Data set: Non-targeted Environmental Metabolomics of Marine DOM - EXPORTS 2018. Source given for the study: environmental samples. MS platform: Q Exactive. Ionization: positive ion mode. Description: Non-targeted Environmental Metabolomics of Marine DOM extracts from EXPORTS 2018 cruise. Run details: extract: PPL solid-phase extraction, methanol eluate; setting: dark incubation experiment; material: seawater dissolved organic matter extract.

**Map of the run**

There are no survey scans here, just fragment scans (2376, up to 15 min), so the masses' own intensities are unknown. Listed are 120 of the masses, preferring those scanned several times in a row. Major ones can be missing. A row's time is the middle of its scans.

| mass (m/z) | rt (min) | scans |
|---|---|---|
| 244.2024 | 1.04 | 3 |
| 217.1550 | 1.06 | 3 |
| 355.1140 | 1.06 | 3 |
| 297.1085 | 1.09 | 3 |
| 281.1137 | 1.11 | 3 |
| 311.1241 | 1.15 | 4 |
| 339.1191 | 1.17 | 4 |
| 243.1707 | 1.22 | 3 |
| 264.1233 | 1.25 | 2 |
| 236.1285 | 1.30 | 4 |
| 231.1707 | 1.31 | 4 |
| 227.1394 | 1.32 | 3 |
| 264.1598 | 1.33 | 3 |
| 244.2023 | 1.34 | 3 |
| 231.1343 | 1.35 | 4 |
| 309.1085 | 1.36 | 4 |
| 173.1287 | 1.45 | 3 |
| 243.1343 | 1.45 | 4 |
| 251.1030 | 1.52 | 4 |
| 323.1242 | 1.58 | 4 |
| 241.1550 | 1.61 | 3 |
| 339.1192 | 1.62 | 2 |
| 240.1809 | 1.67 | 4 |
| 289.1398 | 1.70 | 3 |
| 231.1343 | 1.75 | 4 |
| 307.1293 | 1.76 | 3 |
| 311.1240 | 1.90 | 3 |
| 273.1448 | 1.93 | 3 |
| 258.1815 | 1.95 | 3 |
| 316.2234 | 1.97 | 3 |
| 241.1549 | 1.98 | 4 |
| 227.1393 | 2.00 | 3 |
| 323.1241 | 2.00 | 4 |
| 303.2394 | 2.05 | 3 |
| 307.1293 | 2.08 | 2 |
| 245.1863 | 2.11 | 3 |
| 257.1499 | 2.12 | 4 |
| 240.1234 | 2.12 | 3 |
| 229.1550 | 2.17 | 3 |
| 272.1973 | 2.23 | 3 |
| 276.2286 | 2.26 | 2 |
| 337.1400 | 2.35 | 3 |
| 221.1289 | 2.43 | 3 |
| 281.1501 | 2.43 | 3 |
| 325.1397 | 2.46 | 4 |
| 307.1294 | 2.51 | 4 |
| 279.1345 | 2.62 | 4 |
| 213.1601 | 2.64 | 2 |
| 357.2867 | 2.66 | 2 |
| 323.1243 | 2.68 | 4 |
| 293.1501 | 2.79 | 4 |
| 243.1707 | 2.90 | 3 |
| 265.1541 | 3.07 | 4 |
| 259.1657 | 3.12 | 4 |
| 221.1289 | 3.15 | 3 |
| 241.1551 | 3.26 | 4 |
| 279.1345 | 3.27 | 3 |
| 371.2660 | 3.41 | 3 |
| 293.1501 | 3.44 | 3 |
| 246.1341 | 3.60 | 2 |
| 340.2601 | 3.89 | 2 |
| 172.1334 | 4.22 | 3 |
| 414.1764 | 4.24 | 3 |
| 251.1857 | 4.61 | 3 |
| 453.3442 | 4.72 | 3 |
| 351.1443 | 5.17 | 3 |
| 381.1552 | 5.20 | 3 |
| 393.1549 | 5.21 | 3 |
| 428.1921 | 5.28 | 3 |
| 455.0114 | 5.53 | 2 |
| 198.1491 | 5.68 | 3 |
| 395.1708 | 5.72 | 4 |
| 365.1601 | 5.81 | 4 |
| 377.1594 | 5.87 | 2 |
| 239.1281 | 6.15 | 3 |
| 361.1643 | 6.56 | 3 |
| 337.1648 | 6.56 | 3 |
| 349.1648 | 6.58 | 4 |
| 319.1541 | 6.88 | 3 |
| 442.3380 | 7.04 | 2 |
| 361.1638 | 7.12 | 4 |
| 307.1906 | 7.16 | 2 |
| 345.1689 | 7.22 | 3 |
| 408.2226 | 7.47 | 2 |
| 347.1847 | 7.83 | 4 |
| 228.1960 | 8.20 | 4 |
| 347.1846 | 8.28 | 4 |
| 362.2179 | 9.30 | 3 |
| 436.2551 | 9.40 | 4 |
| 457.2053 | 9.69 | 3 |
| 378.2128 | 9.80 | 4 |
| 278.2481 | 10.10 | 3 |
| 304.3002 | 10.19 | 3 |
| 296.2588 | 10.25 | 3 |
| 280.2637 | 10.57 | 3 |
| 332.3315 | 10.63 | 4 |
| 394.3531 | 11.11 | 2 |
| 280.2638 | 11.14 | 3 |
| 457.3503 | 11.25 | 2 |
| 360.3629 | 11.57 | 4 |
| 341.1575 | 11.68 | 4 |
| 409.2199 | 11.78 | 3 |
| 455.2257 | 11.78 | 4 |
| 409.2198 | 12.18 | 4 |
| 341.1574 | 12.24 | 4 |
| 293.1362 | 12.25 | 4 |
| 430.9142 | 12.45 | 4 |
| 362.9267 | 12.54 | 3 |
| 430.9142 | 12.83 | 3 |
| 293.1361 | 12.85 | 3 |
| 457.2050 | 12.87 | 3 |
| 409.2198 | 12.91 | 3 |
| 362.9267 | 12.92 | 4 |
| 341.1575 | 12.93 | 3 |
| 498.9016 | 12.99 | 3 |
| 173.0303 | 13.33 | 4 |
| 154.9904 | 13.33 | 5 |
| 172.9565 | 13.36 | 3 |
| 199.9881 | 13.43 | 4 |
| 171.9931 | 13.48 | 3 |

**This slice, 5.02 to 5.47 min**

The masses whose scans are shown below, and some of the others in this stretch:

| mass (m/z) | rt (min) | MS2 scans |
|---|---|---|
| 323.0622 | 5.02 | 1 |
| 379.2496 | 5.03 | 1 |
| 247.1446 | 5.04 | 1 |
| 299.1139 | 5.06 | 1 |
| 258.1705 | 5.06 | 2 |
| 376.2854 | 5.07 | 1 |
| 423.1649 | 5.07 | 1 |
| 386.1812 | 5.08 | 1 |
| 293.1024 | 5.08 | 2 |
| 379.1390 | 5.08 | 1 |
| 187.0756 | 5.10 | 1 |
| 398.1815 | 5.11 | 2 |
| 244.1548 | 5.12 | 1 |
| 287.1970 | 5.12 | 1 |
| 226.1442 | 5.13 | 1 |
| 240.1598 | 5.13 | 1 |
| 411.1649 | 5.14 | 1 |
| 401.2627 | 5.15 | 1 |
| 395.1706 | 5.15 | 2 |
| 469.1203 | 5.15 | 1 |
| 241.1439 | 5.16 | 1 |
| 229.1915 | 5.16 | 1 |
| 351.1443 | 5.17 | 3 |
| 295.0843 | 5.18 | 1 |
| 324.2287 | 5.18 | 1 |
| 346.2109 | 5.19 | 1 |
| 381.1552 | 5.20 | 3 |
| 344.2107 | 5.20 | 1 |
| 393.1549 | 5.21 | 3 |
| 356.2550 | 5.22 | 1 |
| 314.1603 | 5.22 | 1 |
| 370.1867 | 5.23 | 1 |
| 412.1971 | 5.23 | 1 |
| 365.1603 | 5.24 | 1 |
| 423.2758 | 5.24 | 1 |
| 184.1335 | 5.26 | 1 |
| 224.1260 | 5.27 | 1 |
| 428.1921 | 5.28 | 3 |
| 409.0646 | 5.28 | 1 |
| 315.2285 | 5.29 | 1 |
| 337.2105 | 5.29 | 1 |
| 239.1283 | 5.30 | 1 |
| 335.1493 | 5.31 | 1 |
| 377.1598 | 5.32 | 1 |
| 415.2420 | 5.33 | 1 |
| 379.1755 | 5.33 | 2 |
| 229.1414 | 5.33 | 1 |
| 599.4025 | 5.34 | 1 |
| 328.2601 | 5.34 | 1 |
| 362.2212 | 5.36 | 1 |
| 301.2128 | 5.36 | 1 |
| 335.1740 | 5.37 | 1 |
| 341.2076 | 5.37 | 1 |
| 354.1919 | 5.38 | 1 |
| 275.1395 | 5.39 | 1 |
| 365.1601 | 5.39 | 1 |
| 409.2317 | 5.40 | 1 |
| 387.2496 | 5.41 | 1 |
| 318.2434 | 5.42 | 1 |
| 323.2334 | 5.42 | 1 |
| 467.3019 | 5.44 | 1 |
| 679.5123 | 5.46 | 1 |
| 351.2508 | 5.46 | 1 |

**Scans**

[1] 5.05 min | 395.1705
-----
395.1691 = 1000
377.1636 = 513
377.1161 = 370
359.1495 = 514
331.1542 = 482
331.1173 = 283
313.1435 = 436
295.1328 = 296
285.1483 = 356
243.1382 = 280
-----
Ion C20H27O8+, likely [M+H]+ of C20H26O8; structure open. (p = 0.94).
Peaks: 243.1382: C16H19O2+ | 285.1483: C18H21O3+ | 295.1328: C19H19O3+ | 313.1435: C19H21O4+ | 331.1173: C18H19O6+ | 331.1542: C19H23O5+ | 359.1495: C20H23O6+ | 395.1691: C20H27O8+ (precursor)

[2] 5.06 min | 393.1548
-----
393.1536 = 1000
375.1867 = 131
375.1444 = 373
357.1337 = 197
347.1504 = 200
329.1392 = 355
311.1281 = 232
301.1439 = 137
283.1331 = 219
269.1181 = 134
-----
The ion is C20H25O8+. (p = 1.00).
Peaks: 269.1181: C17H17O3+ | 283.1331: C18H19O3+ | 301.1439: C18H21O4+ | 311.1281: C19H19O4+ | 329.1392: C19H21O5+ | 357.1337: C20H21O6+ | 375.1444: C20H23O7+ | 393.1536: C20H25O8+ (precursor)

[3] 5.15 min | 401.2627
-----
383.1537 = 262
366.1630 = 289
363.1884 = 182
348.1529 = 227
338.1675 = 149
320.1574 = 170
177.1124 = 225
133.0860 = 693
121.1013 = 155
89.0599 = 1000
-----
By mass alone: 133.0860 C6H13O3+, 121.1013 C9H13+, 89.0599 C4H9O2+. Often a marker: 133.0860 (polyethylene glycol unit), 89.0599 (polyethylene glycol unit); isomers are possible. No confident formula. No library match.

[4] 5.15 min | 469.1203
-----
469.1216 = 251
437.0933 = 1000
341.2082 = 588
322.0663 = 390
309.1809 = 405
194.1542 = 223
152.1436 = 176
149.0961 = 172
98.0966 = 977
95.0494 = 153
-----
Mass differences fit CH4O to 437.0933. By mass alone: 152.1436 C10H18N+, 149.0961 C10H13O+, 98.0966 C6H12N+, 95.0494 C6H7O+. No confident formula. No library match.

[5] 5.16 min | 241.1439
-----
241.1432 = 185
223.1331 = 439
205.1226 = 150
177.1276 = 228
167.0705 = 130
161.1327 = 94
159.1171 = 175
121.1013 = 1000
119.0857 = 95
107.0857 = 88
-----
Ion C13H21O4+, likely [M+H]+ of C13H20O4; structure open. (p = 0.97).
Peaks: 107.0857: C8H11+ | 119.0857: C9H11+ | 121.1013: C9H13+ | 159.1171: C12H15+ | 161.1327: C12H17+ | 167.0705: C9H11O3+ | 177.1276: C12H17O+ | 205.1226: C13H17O2+ | 223.1331: C13H19O3+ | 241.1432: C13H21O4+ (precursor)

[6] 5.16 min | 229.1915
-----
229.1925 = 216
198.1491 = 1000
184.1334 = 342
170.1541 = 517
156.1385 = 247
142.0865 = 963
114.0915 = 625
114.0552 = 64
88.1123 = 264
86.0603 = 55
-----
The ion is C12H25N2O2+. (p = 1.00).
Peaks: 86.0603: C4H8NO+ | 88.1123: C5H14N+ | 114.0552: C5H8NO2+ | 114.0915: C6H12NO+ | 142.0865: C7H12NO2+ | 156.1385: C9H18NO+ | 170.1541: C10H20NO+ | 184.1334: C10H18NO2+ | 198.1491: C11H20NO2+ | 229.1925: C12H25N2O2+ (precursor)

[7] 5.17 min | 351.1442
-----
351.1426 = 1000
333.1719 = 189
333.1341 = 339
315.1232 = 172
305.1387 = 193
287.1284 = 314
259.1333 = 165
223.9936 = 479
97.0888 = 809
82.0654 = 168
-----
Ion C18H23O7+, likely [M+H]+ of C18H22O7; structure open. (p = 0.90).
Peaks: 259.1333: C16H19O3+ | 287.1284: C17H19O4+ | 305.1387: C17H21O5+ | 315.1232: C18H19O5+ | 333.1341: C18H21O6+ | 351.1426: C18H23O7+ (precursor)

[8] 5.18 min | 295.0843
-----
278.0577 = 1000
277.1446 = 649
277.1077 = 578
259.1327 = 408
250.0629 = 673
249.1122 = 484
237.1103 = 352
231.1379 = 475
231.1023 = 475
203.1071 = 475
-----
Mass differences fit NH3 to 278.0577, CH3NO to 250.0629. No confident formula. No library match.

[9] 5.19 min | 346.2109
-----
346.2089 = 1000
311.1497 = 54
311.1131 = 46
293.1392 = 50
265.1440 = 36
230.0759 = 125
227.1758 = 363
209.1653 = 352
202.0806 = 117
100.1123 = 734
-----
The ion is C17H29N3NaO3+. This ion alone may not settle the call. (p = 0.95).
Peaks: 100.1123: C6H14N+ | 209.1653: C12H21N2O+ | 227.1758: C12H23N2O2+ | 346.2089: C17H29N3NaO3+ (precursor)

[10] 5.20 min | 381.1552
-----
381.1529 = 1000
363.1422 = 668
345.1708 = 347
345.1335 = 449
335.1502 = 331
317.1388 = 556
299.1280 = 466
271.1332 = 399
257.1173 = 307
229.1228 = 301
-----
Ion C19H25O8+, likely [M+H]+ of C19H24O8; structure open. (p = 0.97).
Peaks: 229.1228: C15H17O2+ | 257.1173: C16H17O3+ | 271.1332: C17H19O3+ | 299.1280: C18H19O4+ | 317.1388: C18H21O5+ | 335.1502: C18H23O6+ | 345.1335: C19H21O6+ | 381.1529: C19H25O8+ (precursor)

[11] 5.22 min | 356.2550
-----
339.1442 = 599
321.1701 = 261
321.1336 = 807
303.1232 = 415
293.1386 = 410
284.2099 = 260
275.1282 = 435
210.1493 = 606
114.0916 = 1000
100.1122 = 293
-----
The ion is C18H34N3O4+. This ion alone may not settle the call.

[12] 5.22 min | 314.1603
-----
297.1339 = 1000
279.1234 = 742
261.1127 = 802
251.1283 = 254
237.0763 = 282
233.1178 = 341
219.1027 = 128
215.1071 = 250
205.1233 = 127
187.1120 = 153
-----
Level 3: related to the [M+NH4]+ ion of Ambrosic acid, C=C(C(=O)O)C1CC2(C)C(=O)CCC23OC1CC3C, with +O2 (+31.9898 Da). Ion C15H24NO6+, neutral C15H20O6. The scaffold is a hypothesis.
Peaks: 187.1120: C13H15O+ | 205.1233: C13H17O2+ | 215.1071: C14H15O2+ | 219.1027: C13H15O3+ | 233.1178: C14H17O3+ | 251.1283: C14H19O4+ | 261.1127: C15H17O4+ | 279.1234: C15H19O5+ | 297.1339: C15H21O6+

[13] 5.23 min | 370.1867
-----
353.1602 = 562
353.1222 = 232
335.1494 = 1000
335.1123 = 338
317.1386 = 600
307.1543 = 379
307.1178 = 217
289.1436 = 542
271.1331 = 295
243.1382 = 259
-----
Ion C18H28NO7+, likely [M+NH4]+ of C18H24O7; structure open. (p = 0.98).
Peaks: 243.1382: C16H19O2+ | 271.1331: C17H19O3+ | 289.1436: C17H21O4+ | 307.1178: C16H19O6+ | 307.1543: C17H23O5+ | 317.1386: C18H21O5+ | 335.1494: C18H23O6+ | 353.1602: C18H25O7+

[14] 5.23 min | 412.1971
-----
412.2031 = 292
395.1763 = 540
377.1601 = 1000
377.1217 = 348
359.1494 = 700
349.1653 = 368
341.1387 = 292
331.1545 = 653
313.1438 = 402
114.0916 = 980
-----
Elutes with scan 1, and together they fit one molecule, C20H26O8, as [M+H]+ there and [M+NH4]+ here. So this ion is probably C20H30NO8+.
Peaks: 313.1438: C19H21O4+ | 331.1545: C19H23O5+ | 341.1387: C20H21O5+ | 349.1653: C19H25O6+ | 359.1494: C20H23O6+ | 377.1601: C20H25O7+

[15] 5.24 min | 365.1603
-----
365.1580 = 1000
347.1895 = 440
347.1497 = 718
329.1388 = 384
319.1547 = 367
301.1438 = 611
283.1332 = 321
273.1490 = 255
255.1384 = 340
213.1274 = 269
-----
Ion C19H25O7+, likely [M+H]+ of C19H24O7; structure open. (p = 0.87).
Peaks: 213.1274: C15H17O+ | 255.1384: C17H19O2+ | 273.1490: C17H21O3+ | 283.1332: C18H19O3+ | 301.1438: C18H21O4+ | 319.1547: C18H23O5+ | 329.1388: C19H21O5+ | 347.1497: C19H23O6+ | 365.1580: C19H25O7+ (precursor)

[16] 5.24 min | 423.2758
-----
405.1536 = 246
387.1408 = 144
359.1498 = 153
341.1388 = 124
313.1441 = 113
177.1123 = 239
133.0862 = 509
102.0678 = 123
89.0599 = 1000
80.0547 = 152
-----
By mass alone: 133.0862 C6H13O3+, 89.0599 C4H9O2+. Often a marker: 133.0862 (polyethylene glycol unit), 89.0599 (polyethylene glycol unit); isomers are possible. No confident formula. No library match.

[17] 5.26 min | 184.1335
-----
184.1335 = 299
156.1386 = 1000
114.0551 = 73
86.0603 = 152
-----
The ion is C10H18NO2+. (p = 1.00).
Peaks: 86.0603: C4H8NO+ | 114.0551: C5H8NO2+ | 156.1386: C9H18NO+ | 184.1335: C10H18NO2+ (precursor)

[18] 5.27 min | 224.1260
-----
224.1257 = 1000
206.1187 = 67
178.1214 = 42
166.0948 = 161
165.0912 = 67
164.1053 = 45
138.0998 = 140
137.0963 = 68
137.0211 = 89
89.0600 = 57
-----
Tentative composition C10H19NNaO3+. This ion alone may not settle the call.

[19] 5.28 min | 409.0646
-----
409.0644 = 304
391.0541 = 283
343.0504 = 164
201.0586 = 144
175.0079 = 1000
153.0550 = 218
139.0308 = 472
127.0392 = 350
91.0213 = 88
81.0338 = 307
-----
Mass differences fit H2O to 391.0541. By mass alone: 153.0550 C8H9O3+, 127.0392 C6H7O3+, 81.0338 C5H5O+. No confident formula. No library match.

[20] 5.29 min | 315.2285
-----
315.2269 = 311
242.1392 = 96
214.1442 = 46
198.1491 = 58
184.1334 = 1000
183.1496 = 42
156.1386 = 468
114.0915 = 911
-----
Ion C16H31N2O4+, likely [M+H]+ of C16H30N2O4; structure open. (p = 0.99). Likely class: Fatty Acyls.
Ranked candidates for C16H30N2O4 [M+H]+: CCCCNC(=O)CCCCC(=O)NCCCCCC(=O)O (in silico) (0.21) | other (0.79)
Peaks: 114.0915: C6H12NO+ | 156.1386: C9H18NO+ | 183.1496: C10H19N2O+ | 184.1334: C10H18NO2+ | 198.1491: C11H20NO2+ | 214.1442: C11H20NO3+ | 242.1392: C12H20NO4+ | 315.2269: C16H31N2O4+ (precursor)

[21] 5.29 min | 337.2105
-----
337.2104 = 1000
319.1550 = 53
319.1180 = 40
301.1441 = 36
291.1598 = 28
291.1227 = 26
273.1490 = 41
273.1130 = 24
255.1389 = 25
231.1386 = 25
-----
Comes out with scan 20, and together they fit one molecule, C16H30N2O4, as [M+H]+ there and [M+Na]+ here. The ion is then C16H30N2NaO4+.

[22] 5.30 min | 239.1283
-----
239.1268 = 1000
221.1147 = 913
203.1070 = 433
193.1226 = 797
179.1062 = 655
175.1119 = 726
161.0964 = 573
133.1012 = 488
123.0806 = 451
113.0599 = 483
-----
Ion C13H19O4+, likely [M+H]+ of C13H18O4; structure open. (p = 0.89).
Peaks: 113.0599: C6H9O2+ | 133.1012: C10H13+ | 161.0964: C11H13O+ | 175.1119: C12H15O+ | 179.1062: C11H15O2+ | 193.1226: C12H17O2+ | 203.1070: C13H15O2+ | 239.1268: C13H19O4+ (precursor)

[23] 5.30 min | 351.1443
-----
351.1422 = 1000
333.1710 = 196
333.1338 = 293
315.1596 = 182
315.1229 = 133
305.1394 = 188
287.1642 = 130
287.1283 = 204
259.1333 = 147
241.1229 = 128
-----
Ion C18H23O7+, likely [M+H]+ of C18H22O7; structure open. (p = 0.85).
Peaks: 241.1229: C16H17O2+ | 259.1333: C16H19O3+ | 287.1283: C17H19O4+ | 305.1394: C17H21O5+ | 315.1229: C18H19O5+ | 333.1338: C18H21O6+ | 351.1422: C18H23O7+ (precursor)

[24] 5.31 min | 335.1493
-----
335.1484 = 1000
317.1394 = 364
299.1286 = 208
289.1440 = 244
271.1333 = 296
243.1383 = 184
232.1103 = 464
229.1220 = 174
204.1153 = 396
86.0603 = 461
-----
Appears at about the same time as scan 13, and together they fit one molecule, C18H24O7, as [M+NH4]+ there and [M+H-H2O]+ here. So this ion is probably C18H23O6+.
Peaks: 204.1153: C13H16O2+• | 229.1220: C15H17O2+ | 232.1103: C14H16O3+• | 243.1383: C16H19O2+ | 271.1333: C17H19O3+ | 289.1440: C17H21O4+ | 299.1286: C18H19O4+ | 317.1394: C18H21O5+ | 335.1484: C18H23O6+ (precursor)

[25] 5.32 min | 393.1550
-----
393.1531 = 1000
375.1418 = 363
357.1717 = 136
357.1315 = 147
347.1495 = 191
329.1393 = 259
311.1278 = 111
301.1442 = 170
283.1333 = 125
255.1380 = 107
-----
The ion is C20H25O8+. (p = 1.00).
Peaks: 255.1380: C17H19O2+ | 283.1333: C18H19O3+ | 301.1442: C18H21O4+ | 311.1278: C19H19O4+ | 329.1393: C19H21O5+ | 347.1495: C19H23O6+ | 393.1531: C20H25O8+ (precursor)

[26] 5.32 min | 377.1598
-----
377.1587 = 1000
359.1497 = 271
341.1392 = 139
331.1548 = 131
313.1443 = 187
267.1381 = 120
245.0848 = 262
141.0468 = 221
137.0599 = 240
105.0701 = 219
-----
Ion C20H25O7+, likely [M+H]+ of C20H24O7; structure open. (p = 0.77).
Ranked candidates for C20H24O7 [M+H]+: Ailanthone, C=C1C(O)C2(O)OCC34C(CC5C(C)=CC(=O)C(O)C5(C)C23)OC(=O)CC14 (0.10) | other (0.90)
Peaks: 105.0701: C8H9+ | 137.0599: C8H9O2+ | 267.1381: C18H19O2+ | 313.1443: C19H21O4+ | 331.1548: C19H23O5+ | 341.1392: C20H21O5+ | 359.1497: C20H23O6+ | 377.1587: C20H25O7+ (precursor)

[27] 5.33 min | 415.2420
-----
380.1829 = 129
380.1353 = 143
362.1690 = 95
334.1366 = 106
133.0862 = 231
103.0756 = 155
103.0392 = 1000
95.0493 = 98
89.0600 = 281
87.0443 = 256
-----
By mass alone: 133.0862 C6H13O3+, 103.0756 C5H11O2+, 103.0392 C4H7O3+, 95.0493 C6H7O+, 89.0600 C4H9O2+, 87.0443 C4H7O2+. Often a marker: 133.0862 (polyethylene glycol unit), 89.0600 (polyethylene glycol unit); isomers are possible. No confident formula. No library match.

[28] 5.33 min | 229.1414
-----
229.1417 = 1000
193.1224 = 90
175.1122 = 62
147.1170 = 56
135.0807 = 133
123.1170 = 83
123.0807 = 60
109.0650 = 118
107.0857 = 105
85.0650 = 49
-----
The ion is C10H22NaO4+. (p = 0.94). Likely class: Organooxygen compounds. This ion alone may not settle the call.
Peaks: 85.0650: C5H9O+ | 107.0857: C8H11+ | 109.0650: C7H9O+ | 123.1170: C9H15+ | 229.1417: C10H22NaO4+ (precursor)

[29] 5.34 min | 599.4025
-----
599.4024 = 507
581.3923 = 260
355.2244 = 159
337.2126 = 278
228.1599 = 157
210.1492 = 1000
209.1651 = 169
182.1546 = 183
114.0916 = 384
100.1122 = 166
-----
[M+H]+ of C30H54N4O8; a weak lead is O=C(O)CCCCCNC(=O)CCCCCNC(=O)CCCCCNC(=O)CCCCCNC(=O)CCCCC(=O)O or something close to it. (p = 0.52). Likely class: Fatty Acyls.
Ranked candidates for C30H54N4O8 [M+H]+: O=C(O)CCCCCNC(=O)CCCCCNC(=O)CCCCCNC(=O)CCCCCNC(=O)CCCCC(=O)O (0.13) | other (0.87)
Peaks: 100.1122: C6H14N+ | 114.0916: C6H12NO+ | 182.1546: C11H20NO+ | 209.1651: C12H21N2O+ | 210.1492: C12H20NO2+ | 228.1599: C12H22NO3+ | 337.2126: C18H29N2O4+ | 581.3923: C30H53N4O7+ | 599.4024: C30H55N4O8+ (precursor)

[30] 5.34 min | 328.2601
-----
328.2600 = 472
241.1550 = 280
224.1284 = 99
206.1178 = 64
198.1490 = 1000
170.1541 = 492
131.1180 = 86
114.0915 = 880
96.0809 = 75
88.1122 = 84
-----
Ion C17H34N3O3+, likely [M+H]+ of C17H33N3O3; structure open. (p = 0.94).
Peaks: 88.1122: C5H14N+ | 96.0809: C6H10N+ | 114.0915: C6H12NO+ | 131.1180: C6H15N2O+ | 170.1541: C10H20NO+ | 198.1490: C11H20NO2+ | 241.1550: C12H21N2O3+ | 328.2600: C17H34N3O3+ (precursor)

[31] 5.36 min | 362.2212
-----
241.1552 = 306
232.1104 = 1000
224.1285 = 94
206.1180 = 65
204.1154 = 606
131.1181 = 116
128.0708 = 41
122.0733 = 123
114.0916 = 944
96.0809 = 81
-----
By mass alone: 131.1181 C6H15N2O+, 114.0916 C6H12NO+, 96.0809 C6H10N+. No confident formula. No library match.

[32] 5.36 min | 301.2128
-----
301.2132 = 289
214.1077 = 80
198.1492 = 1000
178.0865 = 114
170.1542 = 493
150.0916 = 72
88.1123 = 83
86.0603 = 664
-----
Ion C15H29N2O4+, likely [M+H]+ of C15H28N2O4; structure open. (p = 1.00). Likely class: Carboxylic acids and derivatives.
Ranked candidates for C15H28N2O4 [M+H]+: CCCCCNC(=O)CCCCC(=O)NCCCC(=O)O (in silico) (0.13) | other (0.87)
Peaks: 86.0603: C4H8NO+ | 88.1123: C5H14N+ | 150.0916: C9H12NO+ | 170.1542: C10H20NO+ | 198.1492: C11H20NO2+ | 214.1077: C10H16NO4+ | 301.2132: C15H29N2O4+ (precursor)

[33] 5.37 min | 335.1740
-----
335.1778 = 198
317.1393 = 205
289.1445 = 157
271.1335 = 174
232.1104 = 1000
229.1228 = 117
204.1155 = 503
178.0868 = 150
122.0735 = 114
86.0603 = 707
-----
Likely calcium adduct ion: CaC12H29N3O5+. (p = 0.53)

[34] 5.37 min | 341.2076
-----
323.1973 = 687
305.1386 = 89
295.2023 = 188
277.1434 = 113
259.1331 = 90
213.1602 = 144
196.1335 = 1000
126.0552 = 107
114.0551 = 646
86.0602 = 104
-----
The ion is C17H29N2O5+. (p = 1.00).
Peaks: 86.0602: C4H8NO+ | 114.0551: C5H8NO2+ | 126.0552: C6H8NO2+ | 196.1335: C11H18NO2+ | 213.1602: C11H21N2O2+ | 259.1331: C16H19O3+ | 277.1434: C16H21O4+ | 295.2023: C16H27N2O3+ | 323.1973: C17H27N2O4+

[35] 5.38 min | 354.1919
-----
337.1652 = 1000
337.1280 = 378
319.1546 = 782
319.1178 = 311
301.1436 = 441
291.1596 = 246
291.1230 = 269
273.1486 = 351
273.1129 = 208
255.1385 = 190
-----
The ion is C18H28NO6+. (p = 1.00).
Peaks: 255.1385: C17H19O2+ | 273.1129: C16H17O4+ | 273.1486: C17H21O3+ | 291.1230: C16H19O5+ | 291.1596: C17H23O4+ | 301.1436: C18H21O4+ | 319.1546: C18H23O5+ | 337.1652: C18H25O6+

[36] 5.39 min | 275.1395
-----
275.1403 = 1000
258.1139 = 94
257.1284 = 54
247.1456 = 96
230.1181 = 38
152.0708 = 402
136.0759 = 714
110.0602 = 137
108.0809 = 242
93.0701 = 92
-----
Ion C15H19N2O3+, likely [M+H]+ of C15H18N2O3; structure open. (p = 0.97).
Peaks: 93.0701: C7H9+ | 108.0809: C7H10N+ | 110.0602: C6H8NO+ | 136.0759: C8H10NO+ | 152.0708: C8H10NO2+ | 230.1181: C14H16NO2+ | 257.1284: C15H17N2O2+ | 275.1403: C15H19N2O3+ (precursor)

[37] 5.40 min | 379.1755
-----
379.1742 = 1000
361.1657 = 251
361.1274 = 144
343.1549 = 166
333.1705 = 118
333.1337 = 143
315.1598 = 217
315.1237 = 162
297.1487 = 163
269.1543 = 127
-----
Ion C20H27O7+, likely [M+H]+ of C20H26O7; structure open. (p = 0.92).
Peaks: 269.1543: C18H21O2+ | 297.1487: C19H21O3+ | 315.1237: C18H19O5+ | 315.1598: C19H23O4+ | 333.1337: C18H21O6+ | 333.1705: C19H25O5+ | 343.1549: C20H23O5+ | 361.1657: C20H25O6+ | 379.1742: C20H27O7+ (precursor)

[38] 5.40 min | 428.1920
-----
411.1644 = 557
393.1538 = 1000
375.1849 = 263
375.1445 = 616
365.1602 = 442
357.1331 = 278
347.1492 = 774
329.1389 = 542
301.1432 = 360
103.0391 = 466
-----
Ion C20H30NO9+, likely [M+NH4]+ of C20H26O9; structure open. (p = 0.94).
Peaks: 103.0391: C4H7O3+ | 301.1432: C18H21O4+ | 329.1389: C19H21O5+ | 347.1492: C19H23O6+ | 357.1331: C20H21O6+ | 365.1602: C19H25O7+ | 375.1445: C20H23O7+ | 393.1538: C20H25O8+ | 411.1644: C20H27O9+

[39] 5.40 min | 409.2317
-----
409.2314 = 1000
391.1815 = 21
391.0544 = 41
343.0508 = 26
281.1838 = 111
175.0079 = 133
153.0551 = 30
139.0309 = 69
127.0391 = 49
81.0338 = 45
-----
The ion is C19H34N2NaO6+. This ion alone may not settle the call.

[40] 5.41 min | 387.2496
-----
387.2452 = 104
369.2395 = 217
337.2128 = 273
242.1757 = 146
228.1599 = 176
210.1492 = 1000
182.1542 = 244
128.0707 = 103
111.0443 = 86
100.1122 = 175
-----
Ion C19H35N2O6+, likely [M+H]+ of C19H34N2O6; structure open. (p = 0.99).
Peaks: 100.1122: C6H14N+ | 111.0443: C6H7O2+ | 128.0707: C6H10NO2+ | 182.1542: C11H20NO+ | 210.1492: C12H20NO2+ | 228.1599: C12H22NO3+ | 242.1757: C13H24NO3+ | 337.2128: C18H29N2O4+ | 369.2395: C19H33N2O5+ | 387.2452: C19H35N2O6+ (precursor)

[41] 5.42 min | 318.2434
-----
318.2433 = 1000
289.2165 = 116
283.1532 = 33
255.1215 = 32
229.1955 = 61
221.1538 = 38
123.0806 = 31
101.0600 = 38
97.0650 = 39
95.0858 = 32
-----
The ion is C20H32NO2+. (p = 0.92).
Peaks: 95.0858: C7H11+ | 97.0650: C6H9O+ | 101.0600: C5H9O2+ | 221.1538: C14H21O2+ | 229.1955: C17H25+ | 289.2165: C19H29O2+ | 318.2433: C20H32NO2+ (precursor)

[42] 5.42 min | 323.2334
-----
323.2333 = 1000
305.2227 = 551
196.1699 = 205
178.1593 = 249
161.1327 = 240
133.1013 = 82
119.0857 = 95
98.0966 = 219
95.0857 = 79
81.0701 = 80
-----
The ion is C18H31N2O3+. (p = 0.99).
Peaks: 81.0701: C6H9+ | 95.0857: C7H11+ | 98.0966: C6H12N+ | 119.0857: C9H11+ | 133.1013: C10H13+ | 161.1327: C12H17+ | 178.1593: C12H20N+ | 196.1699: C12H22NO+ | 305.2227: C18H29N2O2+ | 323.2333: C18H31N2O3+ (precursor)

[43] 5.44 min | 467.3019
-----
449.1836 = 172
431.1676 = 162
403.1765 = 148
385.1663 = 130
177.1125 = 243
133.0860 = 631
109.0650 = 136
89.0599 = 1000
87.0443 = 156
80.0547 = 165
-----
By mass alone: 133.0860 C6H13O3+, 109.0650 C7H9O+, 89.0599 C4H9O2+, 87.0443 C4H7O2+. Often a marker: 133.0860 (polyethylene glycol unit), 89.0599 (polyethylene glycol unit); isomers are possible. No confident formula. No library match.

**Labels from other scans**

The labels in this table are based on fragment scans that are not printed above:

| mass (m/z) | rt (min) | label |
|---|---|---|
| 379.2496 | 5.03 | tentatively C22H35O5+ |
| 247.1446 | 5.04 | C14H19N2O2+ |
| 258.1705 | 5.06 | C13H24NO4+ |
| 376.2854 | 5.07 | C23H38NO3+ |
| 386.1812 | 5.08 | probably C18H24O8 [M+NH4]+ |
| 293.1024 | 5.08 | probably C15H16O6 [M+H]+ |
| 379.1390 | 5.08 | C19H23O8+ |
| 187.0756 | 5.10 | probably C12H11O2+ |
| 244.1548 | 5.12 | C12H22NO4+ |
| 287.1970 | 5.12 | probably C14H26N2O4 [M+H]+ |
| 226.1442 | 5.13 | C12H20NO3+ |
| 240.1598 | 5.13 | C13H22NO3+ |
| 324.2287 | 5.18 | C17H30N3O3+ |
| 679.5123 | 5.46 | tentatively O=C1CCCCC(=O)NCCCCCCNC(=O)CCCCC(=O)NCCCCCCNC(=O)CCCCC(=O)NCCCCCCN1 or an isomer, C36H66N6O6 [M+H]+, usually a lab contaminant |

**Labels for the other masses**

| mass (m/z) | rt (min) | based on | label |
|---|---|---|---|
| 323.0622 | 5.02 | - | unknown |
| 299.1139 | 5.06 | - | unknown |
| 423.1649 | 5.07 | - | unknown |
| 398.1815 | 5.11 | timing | probably [M+NH4]+ of the molecule that gives 381.1552 (C19H24O8) |
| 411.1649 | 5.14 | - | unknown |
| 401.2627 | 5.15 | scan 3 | unknown |
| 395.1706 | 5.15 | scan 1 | probably C20H26O8 [M+H]+ |
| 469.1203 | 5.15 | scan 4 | unknown |
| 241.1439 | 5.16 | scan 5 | probably C13H20O4 [M+H]+ |
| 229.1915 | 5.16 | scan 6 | C12H25N2O2+ |
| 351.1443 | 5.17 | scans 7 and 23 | probably C18H22O7 [M+H]+ |
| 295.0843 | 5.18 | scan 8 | unknown |
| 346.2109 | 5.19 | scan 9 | probably C17H29N3NaO3+ |
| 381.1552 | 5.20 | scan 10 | probably C19H24O8 [M+H]+ |
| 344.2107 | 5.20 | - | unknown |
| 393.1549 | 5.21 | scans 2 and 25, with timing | probably [M+H-H2O]+ of the molecule that gives 428.1921 (C20H26O9) |
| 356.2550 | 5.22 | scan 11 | probably C18H34N3O4+ |
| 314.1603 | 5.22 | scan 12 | probably C15H20O6 [M+NH4]+ |
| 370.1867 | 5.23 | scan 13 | probably C18H24O7 [M+NH4]+ |
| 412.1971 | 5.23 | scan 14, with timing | probably [M+NH4]+ of the molecule that gives 395.1706 (C20H26O8) |
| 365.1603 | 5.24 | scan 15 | probably C19H24O7 [M+H]+ |
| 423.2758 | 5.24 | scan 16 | unknown |
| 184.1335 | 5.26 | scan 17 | C10H18NO2+ |
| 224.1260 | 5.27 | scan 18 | tentatively C10H19NNaO3+ |
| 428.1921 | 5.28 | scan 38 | probably C20H26O9 [M+NH4]+ |
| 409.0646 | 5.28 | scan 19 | unknown |
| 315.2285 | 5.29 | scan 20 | probably C16H30N2O4 [M+H]+ |
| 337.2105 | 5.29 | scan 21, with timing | probably [M+Na]+ of the molecule that gives 315.2285 (C16H30N2O4) |
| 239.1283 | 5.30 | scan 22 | probably C13H18O4 [M+H]+ |
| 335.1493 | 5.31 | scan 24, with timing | probably [M+H-H2O]+ of the molecule that gives 370.1867 (C18H24O7) |
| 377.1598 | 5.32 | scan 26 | probably C20H24O7 [M+H]+ |
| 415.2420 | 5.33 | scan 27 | unknown |
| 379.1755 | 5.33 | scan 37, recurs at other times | probably C20H26O7 [M+H]+ (perhaps background, or a peak's tail) |
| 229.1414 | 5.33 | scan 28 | probably C10H22NaO4+ |
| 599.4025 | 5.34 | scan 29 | tentatively O=C(O)CCCCCNC(=O)CCCCCNC(=O)CCCCCNC(=O)CCCCCNC(=O)CCCCC(=O)O or an isomer, C30H54N4O8 [M+H]+, usually a lab contaminant |
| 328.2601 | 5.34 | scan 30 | probably C17H33N3O3 [M+H]+ |
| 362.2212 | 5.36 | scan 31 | unknown |
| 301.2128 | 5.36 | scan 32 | probably C15H28N2O4 [M+H]+ |
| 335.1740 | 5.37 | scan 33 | probably a calcium adduct ion |
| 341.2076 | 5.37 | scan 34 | C17H29N2O5+ |
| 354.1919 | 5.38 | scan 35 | C18H28NO6+ |
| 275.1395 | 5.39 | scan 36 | probably C15H18N2O3 [M+H]+ |
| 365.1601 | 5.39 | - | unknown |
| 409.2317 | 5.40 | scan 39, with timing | probably [M+Na]+ of the molecule that gives 387.2496 (C19H34N2O6) |
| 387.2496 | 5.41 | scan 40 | probably C19H34N2O6 [M+H]+ |
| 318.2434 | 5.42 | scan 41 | C20H32NO2+ |
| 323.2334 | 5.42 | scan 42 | C18H31N2O3+ |
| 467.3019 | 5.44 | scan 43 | unknown |
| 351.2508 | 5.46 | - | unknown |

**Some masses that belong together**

- At 5.15 min, 2 masses probably come from one molecule, C20H26O8: 395.1706 [M+H]+ and 412.1971 [M+NH4]+.
- At 5.20 min, 2 masses probably come from one molecule, C19H24O8: 381.1552 [M+H]+ and 398.1815 [M+NH4]+.
- At 5.23 min, 2 masses probably come from one molecule, C18H24O7: 370.1867 [M+NH4]+ and 335.1493 [M+H-H2O]+.
- At 5.28 min, 2 masses probably come from one molecule, C20H26O9: 428.1921 [M+NH4]+ and 393.1549 [M+H-H2O]+.
- At 5.29 min, 2 masses probably come from one molecule, C16H30N2O4: 315.2285 [M+H]+ and 337.2105 [M+Na]+.
- At 5.41 min, 2 masses probably come from one molecule, C19H34N2O6: 387.2496 [M+H]+ and 409.2317 [M+Na]+.